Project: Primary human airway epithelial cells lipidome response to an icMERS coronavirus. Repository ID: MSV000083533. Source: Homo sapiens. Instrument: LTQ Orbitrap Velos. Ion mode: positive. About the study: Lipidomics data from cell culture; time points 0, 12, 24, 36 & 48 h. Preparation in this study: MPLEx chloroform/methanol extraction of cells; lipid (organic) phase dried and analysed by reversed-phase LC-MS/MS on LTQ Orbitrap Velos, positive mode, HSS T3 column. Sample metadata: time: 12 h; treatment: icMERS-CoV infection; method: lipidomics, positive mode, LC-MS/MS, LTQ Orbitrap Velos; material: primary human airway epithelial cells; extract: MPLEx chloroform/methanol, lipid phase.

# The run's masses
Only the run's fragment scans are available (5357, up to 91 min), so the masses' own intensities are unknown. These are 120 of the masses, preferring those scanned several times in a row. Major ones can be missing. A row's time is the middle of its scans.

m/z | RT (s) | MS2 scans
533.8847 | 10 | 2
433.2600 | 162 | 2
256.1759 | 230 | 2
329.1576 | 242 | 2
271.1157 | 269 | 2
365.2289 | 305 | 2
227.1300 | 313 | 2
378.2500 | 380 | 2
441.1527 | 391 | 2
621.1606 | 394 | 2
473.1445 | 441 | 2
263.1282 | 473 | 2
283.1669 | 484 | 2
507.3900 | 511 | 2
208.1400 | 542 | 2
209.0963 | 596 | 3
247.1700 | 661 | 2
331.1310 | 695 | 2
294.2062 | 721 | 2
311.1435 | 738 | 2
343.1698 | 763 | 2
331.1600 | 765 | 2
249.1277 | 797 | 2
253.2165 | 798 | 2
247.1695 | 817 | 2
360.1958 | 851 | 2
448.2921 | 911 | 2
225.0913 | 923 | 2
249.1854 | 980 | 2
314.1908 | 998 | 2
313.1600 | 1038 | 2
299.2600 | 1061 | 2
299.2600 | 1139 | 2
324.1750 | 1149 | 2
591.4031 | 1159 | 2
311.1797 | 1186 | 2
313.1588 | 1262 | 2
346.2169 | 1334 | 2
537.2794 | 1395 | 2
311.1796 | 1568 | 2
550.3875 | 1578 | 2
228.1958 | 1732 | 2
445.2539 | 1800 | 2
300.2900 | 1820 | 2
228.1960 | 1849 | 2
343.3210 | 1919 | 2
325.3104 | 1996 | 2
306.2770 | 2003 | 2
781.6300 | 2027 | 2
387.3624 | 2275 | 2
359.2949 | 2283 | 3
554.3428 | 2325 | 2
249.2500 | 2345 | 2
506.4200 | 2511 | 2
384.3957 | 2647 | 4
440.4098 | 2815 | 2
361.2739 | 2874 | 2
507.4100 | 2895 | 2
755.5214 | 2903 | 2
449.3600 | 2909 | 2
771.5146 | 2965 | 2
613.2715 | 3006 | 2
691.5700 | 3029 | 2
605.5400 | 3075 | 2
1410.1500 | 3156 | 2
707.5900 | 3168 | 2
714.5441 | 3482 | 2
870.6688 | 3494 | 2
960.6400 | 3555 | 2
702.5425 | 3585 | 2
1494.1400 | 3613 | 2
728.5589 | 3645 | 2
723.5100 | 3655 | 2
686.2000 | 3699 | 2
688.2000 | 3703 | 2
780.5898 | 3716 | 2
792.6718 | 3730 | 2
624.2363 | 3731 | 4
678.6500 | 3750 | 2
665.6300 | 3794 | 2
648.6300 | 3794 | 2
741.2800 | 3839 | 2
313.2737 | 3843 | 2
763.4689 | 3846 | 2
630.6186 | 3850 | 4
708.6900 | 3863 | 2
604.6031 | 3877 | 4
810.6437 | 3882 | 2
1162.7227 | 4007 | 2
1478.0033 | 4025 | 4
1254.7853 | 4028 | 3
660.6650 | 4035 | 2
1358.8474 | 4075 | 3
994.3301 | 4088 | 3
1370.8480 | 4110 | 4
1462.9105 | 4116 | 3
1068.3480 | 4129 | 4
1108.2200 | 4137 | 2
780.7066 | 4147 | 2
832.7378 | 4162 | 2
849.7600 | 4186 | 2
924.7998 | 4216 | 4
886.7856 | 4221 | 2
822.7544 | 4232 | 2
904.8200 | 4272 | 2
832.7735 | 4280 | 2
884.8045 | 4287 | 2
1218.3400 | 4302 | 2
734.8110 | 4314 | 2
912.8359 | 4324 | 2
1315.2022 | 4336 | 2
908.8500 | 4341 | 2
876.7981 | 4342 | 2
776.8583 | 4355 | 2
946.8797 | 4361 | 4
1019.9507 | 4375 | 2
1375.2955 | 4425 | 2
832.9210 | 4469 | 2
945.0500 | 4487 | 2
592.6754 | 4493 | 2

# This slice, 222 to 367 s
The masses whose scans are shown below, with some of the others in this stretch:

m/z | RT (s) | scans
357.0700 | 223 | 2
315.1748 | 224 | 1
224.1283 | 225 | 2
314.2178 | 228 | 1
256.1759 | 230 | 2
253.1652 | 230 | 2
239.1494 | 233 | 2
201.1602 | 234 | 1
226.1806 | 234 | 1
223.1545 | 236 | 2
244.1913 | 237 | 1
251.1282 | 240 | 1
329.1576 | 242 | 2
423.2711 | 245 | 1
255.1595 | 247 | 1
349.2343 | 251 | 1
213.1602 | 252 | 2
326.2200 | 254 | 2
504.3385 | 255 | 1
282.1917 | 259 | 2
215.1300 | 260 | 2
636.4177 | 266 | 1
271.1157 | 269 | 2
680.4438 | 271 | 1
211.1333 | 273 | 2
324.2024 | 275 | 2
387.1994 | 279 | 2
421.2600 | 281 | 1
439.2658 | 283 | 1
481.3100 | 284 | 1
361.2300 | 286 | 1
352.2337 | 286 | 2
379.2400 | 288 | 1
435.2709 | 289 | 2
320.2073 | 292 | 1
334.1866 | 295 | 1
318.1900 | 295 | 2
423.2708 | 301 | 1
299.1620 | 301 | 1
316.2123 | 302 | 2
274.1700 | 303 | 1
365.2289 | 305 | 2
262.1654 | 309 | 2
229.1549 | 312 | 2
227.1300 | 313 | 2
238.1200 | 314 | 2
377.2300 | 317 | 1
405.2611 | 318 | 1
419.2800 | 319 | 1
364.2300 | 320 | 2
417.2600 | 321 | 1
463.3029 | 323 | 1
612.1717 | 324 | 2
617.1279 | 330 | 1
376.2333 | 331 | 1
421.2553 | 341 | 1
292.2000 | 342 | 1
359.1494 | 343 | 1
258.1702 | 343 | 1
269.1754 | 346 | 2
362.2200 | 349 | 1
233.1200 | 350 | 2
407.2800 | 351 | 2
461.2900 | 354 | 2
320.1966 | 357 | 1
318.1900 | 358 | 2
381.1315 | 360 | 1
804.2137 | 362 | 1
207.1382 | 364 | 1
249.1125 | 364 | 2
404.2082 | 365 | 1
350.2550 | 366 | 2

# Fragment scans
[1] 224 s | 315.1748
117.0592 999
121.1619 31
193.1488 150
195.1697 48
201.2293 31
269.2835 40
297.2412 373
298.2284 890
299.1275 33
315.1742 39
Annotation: Tentative composition C23H23O+. This scan alone may not settle the call. Much of the strong signal is not assigned to this ion.

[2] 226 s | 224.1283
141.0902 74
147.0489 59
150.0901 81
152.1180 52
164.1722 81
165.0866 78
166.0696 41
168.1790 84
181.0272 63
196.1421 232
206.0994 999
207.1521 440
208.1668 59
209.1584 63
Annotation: Tentative composition C12H18NO3+. Much of the strong signal is not assigned to this ion.

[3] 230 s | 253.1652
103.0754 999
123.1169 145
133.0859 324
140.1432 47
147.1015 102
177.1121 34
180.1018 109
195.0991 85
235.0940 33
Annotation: [M+H]+ of C11H24O6; best candidate, uncertain: 2,5,8,11,14-Pentaoxahexadecan-16-ol, COCCOCCOCCOCCOCCO. (p = 0.60). Class: Organooxygen compounds.
Structure candidates for C11H24O6 [M+H]+, most likely first:
- 2,5,8,11,14-Pentaoxahexadecan-16-ol, COCCOCCOCCOCCOCCO (60%)
- none of these (40%)
Peak assignments:
- 103.0754: C5H11O2+ loss of C6H14O4
- 123.1169: C9H15+
- 133.0859: C6H13O3+ loss of C5H12O3
- 147.1015: C7H15O3+ loss of C4H10O3

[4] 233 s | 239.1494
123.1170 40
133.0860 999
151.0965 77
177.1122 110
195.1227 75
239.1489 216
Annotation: [M+H]+ of C10H22O6; best candidate, uncertain: pentaethylene glycol, OCCOCCOCCOCCOCCO. (p = 0.70). Class: Organooxygen compounds.
Structure candidates for C10H22O6 [M+H]+, most likely first:
- pentaethylene glycol, OCCOCCOCCOCCOCCO (70%)
- none of these (30%)
Peak assignments:
- 123.1170: C9H15+
- 133.0860: C6H13O3+ loss of C4H10O3
- 151.0965: C6H15O4+ loss of C4H8O2
- 177.1122: C8H17O4+ loss of C2H6O2
- 195.1227: C8H19O5+ loss of C2H4O
- 239.1489: precursor

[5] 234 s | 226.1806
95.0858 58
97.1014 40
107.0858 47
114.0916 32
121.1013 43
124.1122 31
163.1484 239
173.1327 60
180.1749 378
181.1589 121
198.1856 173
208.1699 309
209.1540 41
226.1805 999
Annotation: Ion formula C13H24NO2+; adduct and structure open. (p = 1.00).
Peak assignments:
- 95.0858: C7H11+ loss of C6H13NO2
- 97.1014: C7H13+ loss of C6H11NO2
- 107.0858: C8H11+ loss of C5H13NO2
- 114.0916: C6H12NO+ loss of C7H12O
- 121.1013: C9H13+ loss of C4H11NO2
- 124.1122: C8H14N+ loss of C5H10O2
- 163.1484: C12H19+ loss of CH5NO2
- 173.1327: C13H17+ loss of 2 H2O + NH3
- 180.1749: C12H22N+ loss of CH2O2
- 181.1589: C12H21O+ loss of CH3NO
- 198.1856: C12H24NO+ loss of CO
- 208.1699: C13H22NO+ loss of H2O
- 209.1540: C13H21O2+ loss of NH3
- 226.1805: precursor

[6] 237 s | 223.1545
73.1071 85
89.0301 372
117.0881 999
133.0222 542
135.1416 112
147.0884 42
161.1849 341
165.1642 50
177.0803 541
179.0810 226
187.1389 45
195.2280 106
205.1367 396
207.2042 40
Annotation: Ion formula C10H23O5+; adduct and structure open. This scan alone may not settle the call. Much of the strong signal is not assigned to this ion.

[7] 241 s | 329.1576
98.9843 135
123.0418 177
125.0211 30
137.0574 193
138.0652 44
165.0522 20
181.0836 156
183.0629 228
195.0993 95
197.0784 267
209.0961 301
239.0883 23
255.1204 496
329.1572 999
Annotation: Ion C14H26NaO7+, likely [M+Na]+ of C14H26O7; structure open. This scan alone may not settle the call. (p = 0.76).
Peak assignments:
- 123.0418: C5H8NaO2+
- 125.0211: C4H6NaO3+
- 137.0574: C6H10NaO2+ loss of C8H16O5
- 165.0522: C7H10NaO3+ loss of C7H16O4
- 181.0836: C8H14NaO3+ loss of C6H12O4
- 183.0629: C7H12NaO4+ loss of C7H14O3
- 195.0993: C9H16NaO3+ loss of C5H10O4
- 197.0784: C8H14NaO4+ loss of C6H12O3
- 239.0883: C10H16NaO5+ loss of C4H10O2
- 255.1204: C11H20NaO5+ loss of C3H6O2
- 329.1572: precursor

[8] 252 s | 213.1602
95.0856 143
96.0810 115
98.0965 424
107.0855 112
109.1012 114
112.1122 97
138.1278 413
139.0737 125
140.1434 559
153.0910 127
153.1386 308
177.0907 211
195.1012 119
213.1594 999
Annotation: Tentative composition C11H21N2O2+. This spectrum alone may not be enough to confirm it. (p = 0.84).
Peak assignments:
- 95.0856: C7H11+ loss of C4H10N2O2
- 96.0810: C6H10N+ loss of C5H11NO2
- 98.0965: C6H12N+ loss of C5H9NO2
- 107.0855: C8H11+ loss of C3H10N2O2
- 109.1012: C8H13+ loss of C3H8N2O2
- 112.1122: C7H14N+ loss of C4H7NO2
- 138.1278: C9H16N+ loss of C2H5NO2
- 140.1434: C9H18N+ loss of C2H3NO2
- 153.0910: C9H13O2+ loss of C2H8N2
- 153.1386: C9H17N2+ loss of C2H4O2
- 213.1594: precursor

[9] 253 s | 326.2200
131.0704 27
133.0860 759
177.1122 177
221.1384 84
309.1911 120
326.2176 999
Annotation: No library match. Candidate ion formulas, none certain: C18H29N3NaO+, score 0.13.

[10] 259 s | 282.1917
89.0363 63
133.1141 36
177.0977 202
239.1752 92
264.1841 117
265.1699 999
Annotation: Ion formula C12H28NO6+; adduct and structure open. This scan alone may not settle the call. Much of the strong signal is not assigned to this ion.

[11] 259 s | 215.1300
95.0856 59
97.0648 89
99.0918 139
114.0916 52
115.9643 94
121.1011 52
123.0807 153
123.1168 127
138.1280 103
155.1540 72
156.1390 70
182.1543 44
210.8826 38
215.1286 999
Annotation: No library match. No formula scored well. By mass alone: 155.1540 C9H19N2+, 138.1280 C9H16N+, 123.1168 C9H15+, 123.0807 C8H11O+, 121.1011 C9H13+, 99.0918 C5H11N2+, 95.0856 C7H11+.

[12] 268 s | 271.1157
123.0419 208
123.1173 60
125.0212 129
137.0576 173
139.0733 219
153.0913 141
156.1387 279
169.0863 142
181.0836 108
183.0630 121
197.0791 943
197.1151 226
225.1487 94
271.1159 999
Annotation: Tentative composition C11H20NaO6+. This spectrum alone may not be enough to confirm it. (p = 0.51).
Peak assignments:
- 123.0419: C5H8NaO2+ loss of C6H12O4
- 123.1173: C9H15+ loss of C2H5NaO6
- 125.0212: C4H6NaO3+ loss of C7H14O3
- 137.0576: C6H10NaO2+ loss of C5H10O4
- 139.0733: C6H12NaO2+ loss of C5H8O4
- 153.0913: C9H13O2+
- 169.0863: C9H13O3+
- 181.0836: C8H14NaO3+ loss of C3H6O3
- 183.0630: C7H12NaO4+ loss of C4H8O2
- 197.0791: C8H14NaO4+ loss of C3H6O2
- 197.1151: C9H18NaO3+ loss of C2H2O3
- 271.1159: precursor

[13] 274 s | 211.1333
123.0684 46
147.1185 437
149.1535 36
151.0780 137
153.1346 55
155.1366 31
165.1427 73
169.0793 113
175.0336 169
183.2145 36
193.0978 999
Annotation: Ion formula C12H19O3+; adduct and structure open. This scan alone may not settle the call. Much of the strong signal is not assigned to this ion.

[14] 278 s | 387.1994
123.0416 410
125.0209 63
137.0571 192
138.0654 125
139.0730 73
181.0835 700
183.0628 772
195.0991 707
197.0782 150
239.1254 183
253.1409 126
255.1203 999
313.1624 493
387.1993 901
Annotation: Ion C17H32NaO8+, likely [M+Na]+ of C17H32O8; structure open. (p = 0.86).
Peak assignments:
- 123.0416: C5H8NaO2+
- 125.0209: C4H6NaO3+
- 137.0571: C6H10NaO2+
- 139.0730: C6H12NaO2+
- 181.0835: C8H14NaO3+
- 183.0628: C7H12NaO4+
- 195.0991: C9H16NaO3+ loss of C8H16O5
- 197.0782: C8H14NaO4+ loss of C9H18O4
- 239.1254: C11H20NaO4+ loss of C6H12O4
- 253.1409: C12H22NaO4+ loss of C5H10O4
- 255.1203: C11H20NaO5+ loss of C6H12O3
- 313.1624: C14H26NaO6+ loss of C3H6O2
- 387.1993: precursor

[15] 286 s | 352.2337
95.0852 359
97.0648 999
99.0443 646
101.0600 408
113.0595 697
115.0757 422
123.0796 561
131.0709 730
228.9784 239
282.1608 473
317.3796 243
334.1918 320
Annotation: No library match. Candidate ion formulas, none certain: C16H34NO7+, score 0.51. If C16H34NO7+: fragments: 131.0709 C6H11O3+, 123.0796 C8H11O+, 115.0757 C6H11O2+, 113.0595 C6H9O2+, 101.0600 C5H9O2+, 99.0443 C5H7O2+, 97.0648 C6H9O+, 95.0852 C7H11+.

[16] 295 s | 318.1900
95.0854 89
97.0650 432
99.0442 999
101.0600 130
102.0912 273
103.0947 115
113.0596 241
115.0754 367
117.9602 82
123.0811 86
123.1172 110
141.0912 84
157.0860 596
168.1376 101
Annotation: Tentative composition C15H28NO6+. (p = 0.50).
Peak assignments:
- 95.0854: C7H11+
- 97.0650: C6H9O+
- 99.0442: C5H7O2+
- 101.0600: C5H9O2+
- 113.0596: C6H9O2+
- 115.0754: C6H11O2+
- 123.0811: C8H11O+ loss of C7H17NO5
- 123.1172: C9H15+ loss of C6H13NO6
- 141.0912: C8H13O2+ loss of C7H15NO4
- 157.0860: C8H13O3+ loss of C7H15NO3
- 168.1376: C10H18NO+ loss of C5H10O5

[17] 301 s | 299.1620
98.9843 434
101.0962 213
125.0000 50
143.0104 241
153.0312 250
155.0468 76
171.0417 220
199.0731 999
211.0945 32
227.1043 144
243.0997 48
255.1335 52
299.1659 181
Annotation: Tentatively Bis(2-butoxyethyl) hydrogen phosphate, CCCCOCCOP(=O)(O)OCCOCCCC or a related isomer (C12H27O6P, [M+H]+). (p = 0.66). Class: Organic phosphoric acids and derivatives.
Structure candidates for C12H27O6P [M+H]+, most likely first:
- Bis(2-butoxyethyl) hydrogen phosphate, CCCCOCCOP(=O)(O)OCCOCCCC (25%)
- bis(1-butoxyethyl) hydrogen phosphate, CCCCOC(C)OP(=O)(O)OC(C)OCCCC (3%)
- none of these (72%)
Peak assignments:
- 98.9843: H4O4P+
- 101.0962: C6H13O+ loss of C6H15O5P
- 125.0000: C2H6O4P+ loss of C10H22O2
- 143.0104: C2H8O5P+ loss of C10H20O
- 153.0312: C4H10O4P+ loss of C8H18O2
- 155.0468: C4H12O4P+ loss of C8H16O2
- 171.0417: C4H12O5P+ loss of C8H16O
- 199.0731: C6H16O5P+ loss of C6H12O
- 227.1043: C8H20O5P+ loss of C4H8O
- 243.0997: C8H20O6P+ loss of C4H8

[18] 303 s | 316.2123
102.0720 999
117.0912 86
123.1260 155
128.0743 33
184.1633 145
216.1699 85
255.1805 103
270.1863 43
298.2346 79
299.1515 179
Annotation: Ion formula C16H30NO5+; adduct and structure open. This scan alone may not settle the call. Much of the strong signal is not assigned to this ion.

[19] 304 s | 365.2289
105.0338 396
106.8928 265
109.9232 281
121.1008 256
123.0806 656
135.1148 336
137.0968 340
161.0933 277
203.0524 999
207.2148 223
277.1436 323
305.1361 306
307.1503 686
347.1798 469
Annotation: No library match. No formula scored well. By mass alone: 137.0968 C9H13O+, 121.1008 C9H13+.

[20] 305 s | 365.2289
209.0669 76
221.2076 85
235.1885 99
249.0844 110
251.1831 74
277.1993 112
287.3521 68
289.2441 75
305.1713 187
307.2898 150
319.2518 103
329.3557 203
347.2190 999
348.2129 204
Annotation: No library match. Candidate ion formulas, none certain: C16H33N2O7+, score 0.47. Neutral losses: H2O to 347.2190.

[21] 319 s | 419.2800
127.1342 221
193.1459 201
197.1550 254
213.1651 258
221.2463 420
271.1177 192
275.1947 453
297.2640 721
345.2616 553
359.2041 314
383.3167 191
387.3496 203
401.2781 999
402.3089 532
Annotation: Tentative composition C25H39O5+. This scan alone may not settle the call. Much of the strong signal is not assigned to this ion.

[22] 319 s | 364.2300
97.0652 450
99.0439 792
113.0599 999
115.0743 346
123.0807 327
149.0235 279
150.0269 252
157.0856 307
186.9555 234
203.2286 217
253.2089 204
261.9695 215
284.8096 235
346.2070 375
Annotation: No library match. No formula scored well. By mass alone: 123.0807 C8H11O+, 113.0599 C6H9O2+, 97.0652 C6H9O+.

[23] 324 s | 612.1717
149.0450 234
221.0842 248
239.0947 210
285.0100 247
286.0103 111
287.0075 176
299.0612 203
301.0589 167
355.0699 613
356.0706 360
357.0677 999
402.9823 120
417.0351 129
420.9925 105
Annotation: Tentative composition C30H30NO13+. This ion alone may not settle the call. (p = 0.73).
Peak assignments:
- 149.0450: C5H9O5+
- 221.0842: C15H11NO+•
- 239.0947: C15H13NO2+•
- 285.0100: C7H9O12+
- 299.0612: C9H15O11+
- 301.0589: C15H11NO6+•
- 355.0699: C18H13NO7+•
- 357.0677: C11H17O13+
- 417.0351: C18H11NO11+•

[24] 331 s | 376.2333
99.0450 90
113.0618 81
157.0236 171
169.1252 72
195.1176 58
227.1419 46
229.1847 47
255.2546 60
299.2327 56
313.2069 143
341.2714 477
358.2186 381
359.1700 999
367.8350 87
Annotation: Tentative composition C18H34NO7+. This spectrum alone may not be enough to confirm it. Much of the strong signal is not assigned to this ion.

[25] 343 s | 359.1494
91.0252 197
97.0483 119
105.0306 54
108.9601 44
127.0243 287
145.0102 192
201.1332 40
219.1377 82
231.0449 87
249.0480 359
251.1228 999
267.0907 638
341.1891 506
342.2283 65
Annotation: Tentative composition C20H23O6+. This scan alone may not settle the call. Much of the strong signal is not assigned to this ion.

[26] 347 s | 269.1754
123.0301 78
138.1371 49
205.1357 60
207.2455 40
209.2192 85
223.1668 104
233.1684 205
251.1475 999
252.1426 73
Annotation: Ion formula C15H25O4+; adduct and structure open. This scan alone may not settle the call. Much of the strong signal is not assigned to this ion.

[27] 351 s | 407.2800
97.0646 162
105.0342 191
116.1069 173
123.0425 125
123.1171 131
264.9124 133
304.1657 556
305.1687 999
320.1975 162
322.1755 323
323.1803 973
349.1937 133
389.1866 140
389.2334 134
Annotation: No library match. No formula scored well. By mass alone: 123.1171 C9H15+.

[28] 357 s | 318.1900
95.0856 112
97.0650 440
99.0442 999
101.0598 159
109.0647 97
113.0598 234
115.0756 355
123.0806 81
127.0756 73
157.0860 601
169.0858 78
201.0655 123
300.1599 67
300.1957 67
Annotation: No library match. Candidate ion formulas, none certain: C15H28NO6+, score 0.36. By mass alone: 127.0756 C7H11O2+, 123.0806 C8H11O+, 115.0756 C6H11O2+, 99.0442 C5H7O2+, 97.0650 C6H9O+, 95.0856 C7H11+.

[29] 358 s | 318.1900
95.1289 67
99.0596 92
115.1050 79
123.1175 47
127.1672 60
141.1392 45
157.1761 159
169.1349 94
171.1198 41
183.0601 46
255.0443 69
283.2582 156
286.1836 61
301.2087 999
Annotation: Ion formula C15H28NO6+; adduct and structure open. This scan alone may not settle the call. Much of the strong signal is not assigned to this ion.

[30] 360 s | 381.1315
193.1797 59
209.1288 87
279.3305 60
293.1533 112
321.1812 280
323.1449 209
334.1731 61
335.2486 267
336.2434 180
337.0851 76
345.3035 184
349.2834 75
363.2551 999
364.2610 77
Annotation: Tentative composition C20H22NaO6+.

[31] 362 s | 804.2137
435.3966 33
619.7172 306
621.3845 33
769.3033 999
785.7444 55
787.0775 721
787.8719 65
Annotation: Tentative composition C40H38NO17+. This ion alone may not settle the call. Much of the strong signal is not assigned to this ion.

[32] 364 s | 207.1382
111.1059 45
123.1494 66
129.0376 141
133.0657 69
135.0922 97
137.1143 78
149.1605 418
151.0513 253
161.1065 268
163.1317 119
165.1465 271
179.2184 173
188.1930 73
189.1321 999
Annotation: Tentative composition C13H19O2+. Much of the strong signal is not assigned to this ion.

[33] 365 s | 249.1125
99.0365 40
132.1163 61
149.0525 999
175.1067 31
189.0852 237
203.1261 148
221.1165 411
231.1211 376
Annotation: Ion formula C14H17O4+; adduct and structure open. This scan alone may not settle the call. Much of the strong signal is not assigned to this ion.

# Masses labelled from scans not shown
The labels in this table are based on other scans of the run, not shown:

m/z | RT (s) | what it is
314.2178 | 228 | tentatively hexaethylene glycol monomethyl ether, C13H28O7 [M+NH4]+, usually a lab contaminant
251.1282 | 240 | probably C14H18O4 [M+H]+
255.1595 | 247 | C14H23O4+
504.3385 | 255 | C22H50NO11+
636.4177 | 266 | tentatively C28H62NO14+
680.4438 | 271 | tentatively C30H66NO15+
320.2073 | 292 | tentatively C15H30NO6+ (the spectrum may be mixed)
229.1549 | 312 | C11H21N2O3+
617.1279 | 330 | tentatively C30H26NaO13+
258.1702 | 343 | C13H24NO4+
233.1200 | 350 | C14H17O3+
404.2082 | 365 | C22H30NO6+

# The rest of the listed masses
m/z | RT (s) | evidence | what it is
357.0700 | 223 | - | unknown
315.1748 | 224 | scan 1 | tentatively C23H23O+ (the spectrum may be mixed)
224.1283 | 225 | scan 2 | tentatively C12H18NO3+ (the spectrum may be mixed)
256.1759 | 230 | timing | probably [M+NH4]+ of the molecule that gives 239.1494 (tentatively pentaethylene glycol), usually a lab contaminant
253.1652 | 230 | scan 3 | tentatively 2,5,8,11,14-Pentaoxahexadecan-16-ol, C11H24O6 [M+H]+, usually a lab contaminant
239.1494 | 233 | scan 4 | tentatively pentaethylene glycol, C10H22O6 [M+H]+, usually a lab contaminant
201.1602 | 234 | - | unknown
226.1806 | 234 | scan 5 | C13H24NO2+
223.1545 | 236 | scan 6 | probably C10H23O5+ (the spectrum may be mixed)
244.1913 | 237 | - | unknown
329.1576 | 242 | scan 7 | probably C14H26O7 [M+Na]+
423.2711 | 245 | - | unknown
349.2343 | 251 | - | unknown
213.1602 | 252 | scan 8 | tentatively C11H21N2O2+
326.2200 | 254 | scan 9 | unknown
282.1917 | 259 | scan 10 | probably C12H28NO6+ (the spectrum may be mixed)
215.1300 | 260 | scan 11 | unknown
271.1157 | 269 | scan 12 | tentatively C11H20NaO6+
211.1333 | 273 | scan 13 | probably C12H19O3+ (the spectrum may be mixed)
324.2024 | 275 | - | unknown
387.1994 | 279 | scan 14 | probably C17H32O8 [M+Na]+
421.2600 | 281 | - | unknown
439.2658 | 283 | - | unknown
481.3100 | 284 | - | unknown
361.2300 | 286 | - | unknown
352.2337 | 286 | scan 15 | unknown
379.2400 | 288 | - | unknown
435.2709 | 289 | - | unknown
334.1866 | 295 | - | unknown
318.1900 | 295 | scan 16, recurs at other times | tentatively C15H28NO6+ (perhaps background, or a peak's tail)
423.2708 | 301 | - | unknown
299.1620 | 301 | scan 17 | tentatively Bis(2-butoxyethyl) hydrogen phosphate or an isomer, C12H27O6P [M+H]+, usually a lab contaminant
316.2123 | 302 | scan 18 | probably C16H30NO5+ (the spectrum may be mixed)
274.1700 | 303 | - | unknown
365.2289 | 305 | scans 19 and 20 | unknown
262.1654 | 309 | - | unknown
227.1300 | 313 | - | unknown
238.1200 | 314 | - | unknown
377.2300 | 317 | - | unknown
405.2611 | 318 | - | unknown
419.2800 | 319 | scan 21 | tentatively C25H39O5+ (the spectrum may be mixed)
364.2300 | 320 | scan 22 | unknown
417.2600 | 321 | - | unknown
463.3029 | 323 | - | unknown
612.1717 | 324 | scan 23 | tentatively C30H30NO13+
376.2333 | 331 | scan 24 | tentatively C18H34NO7+ (the spectrum may be mixed)
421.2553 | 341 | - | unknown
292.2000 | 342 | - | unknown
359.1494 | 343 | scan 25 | tentatively C20H23O6+ (the spectrum may be mixed)
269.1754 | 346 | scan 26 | probably C15H25O4+ (the spectrum may be mixed)
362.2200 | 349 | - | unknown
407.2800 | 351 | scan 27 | unknown
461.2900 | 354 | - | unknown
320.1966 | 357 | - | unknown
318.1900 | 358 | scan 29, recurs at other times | probably C15H28NO6+ (the spectrum may be mixed) (perhaps background, or a peak's tail)
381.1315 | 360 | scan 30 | tentatively C20H22NaO6+
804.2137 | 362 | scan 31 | tentatively C40H38NO17+ (the spectrum may be mixed)
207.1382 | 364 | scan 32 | tentatively C13H19O2+ (the spectrum may be mixed)
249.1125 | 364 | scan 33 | probably C14H17O4+ (the spectrum may be mixed)
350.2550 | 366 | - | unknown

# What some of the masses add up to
- At 233 s, 2 masses probably come from one molecule, tentatively pentaethylene glycol (C10H22O6), usually a lab contaminant: 239.1494 [M+H]+ and 256.1759 [M+NH4]+.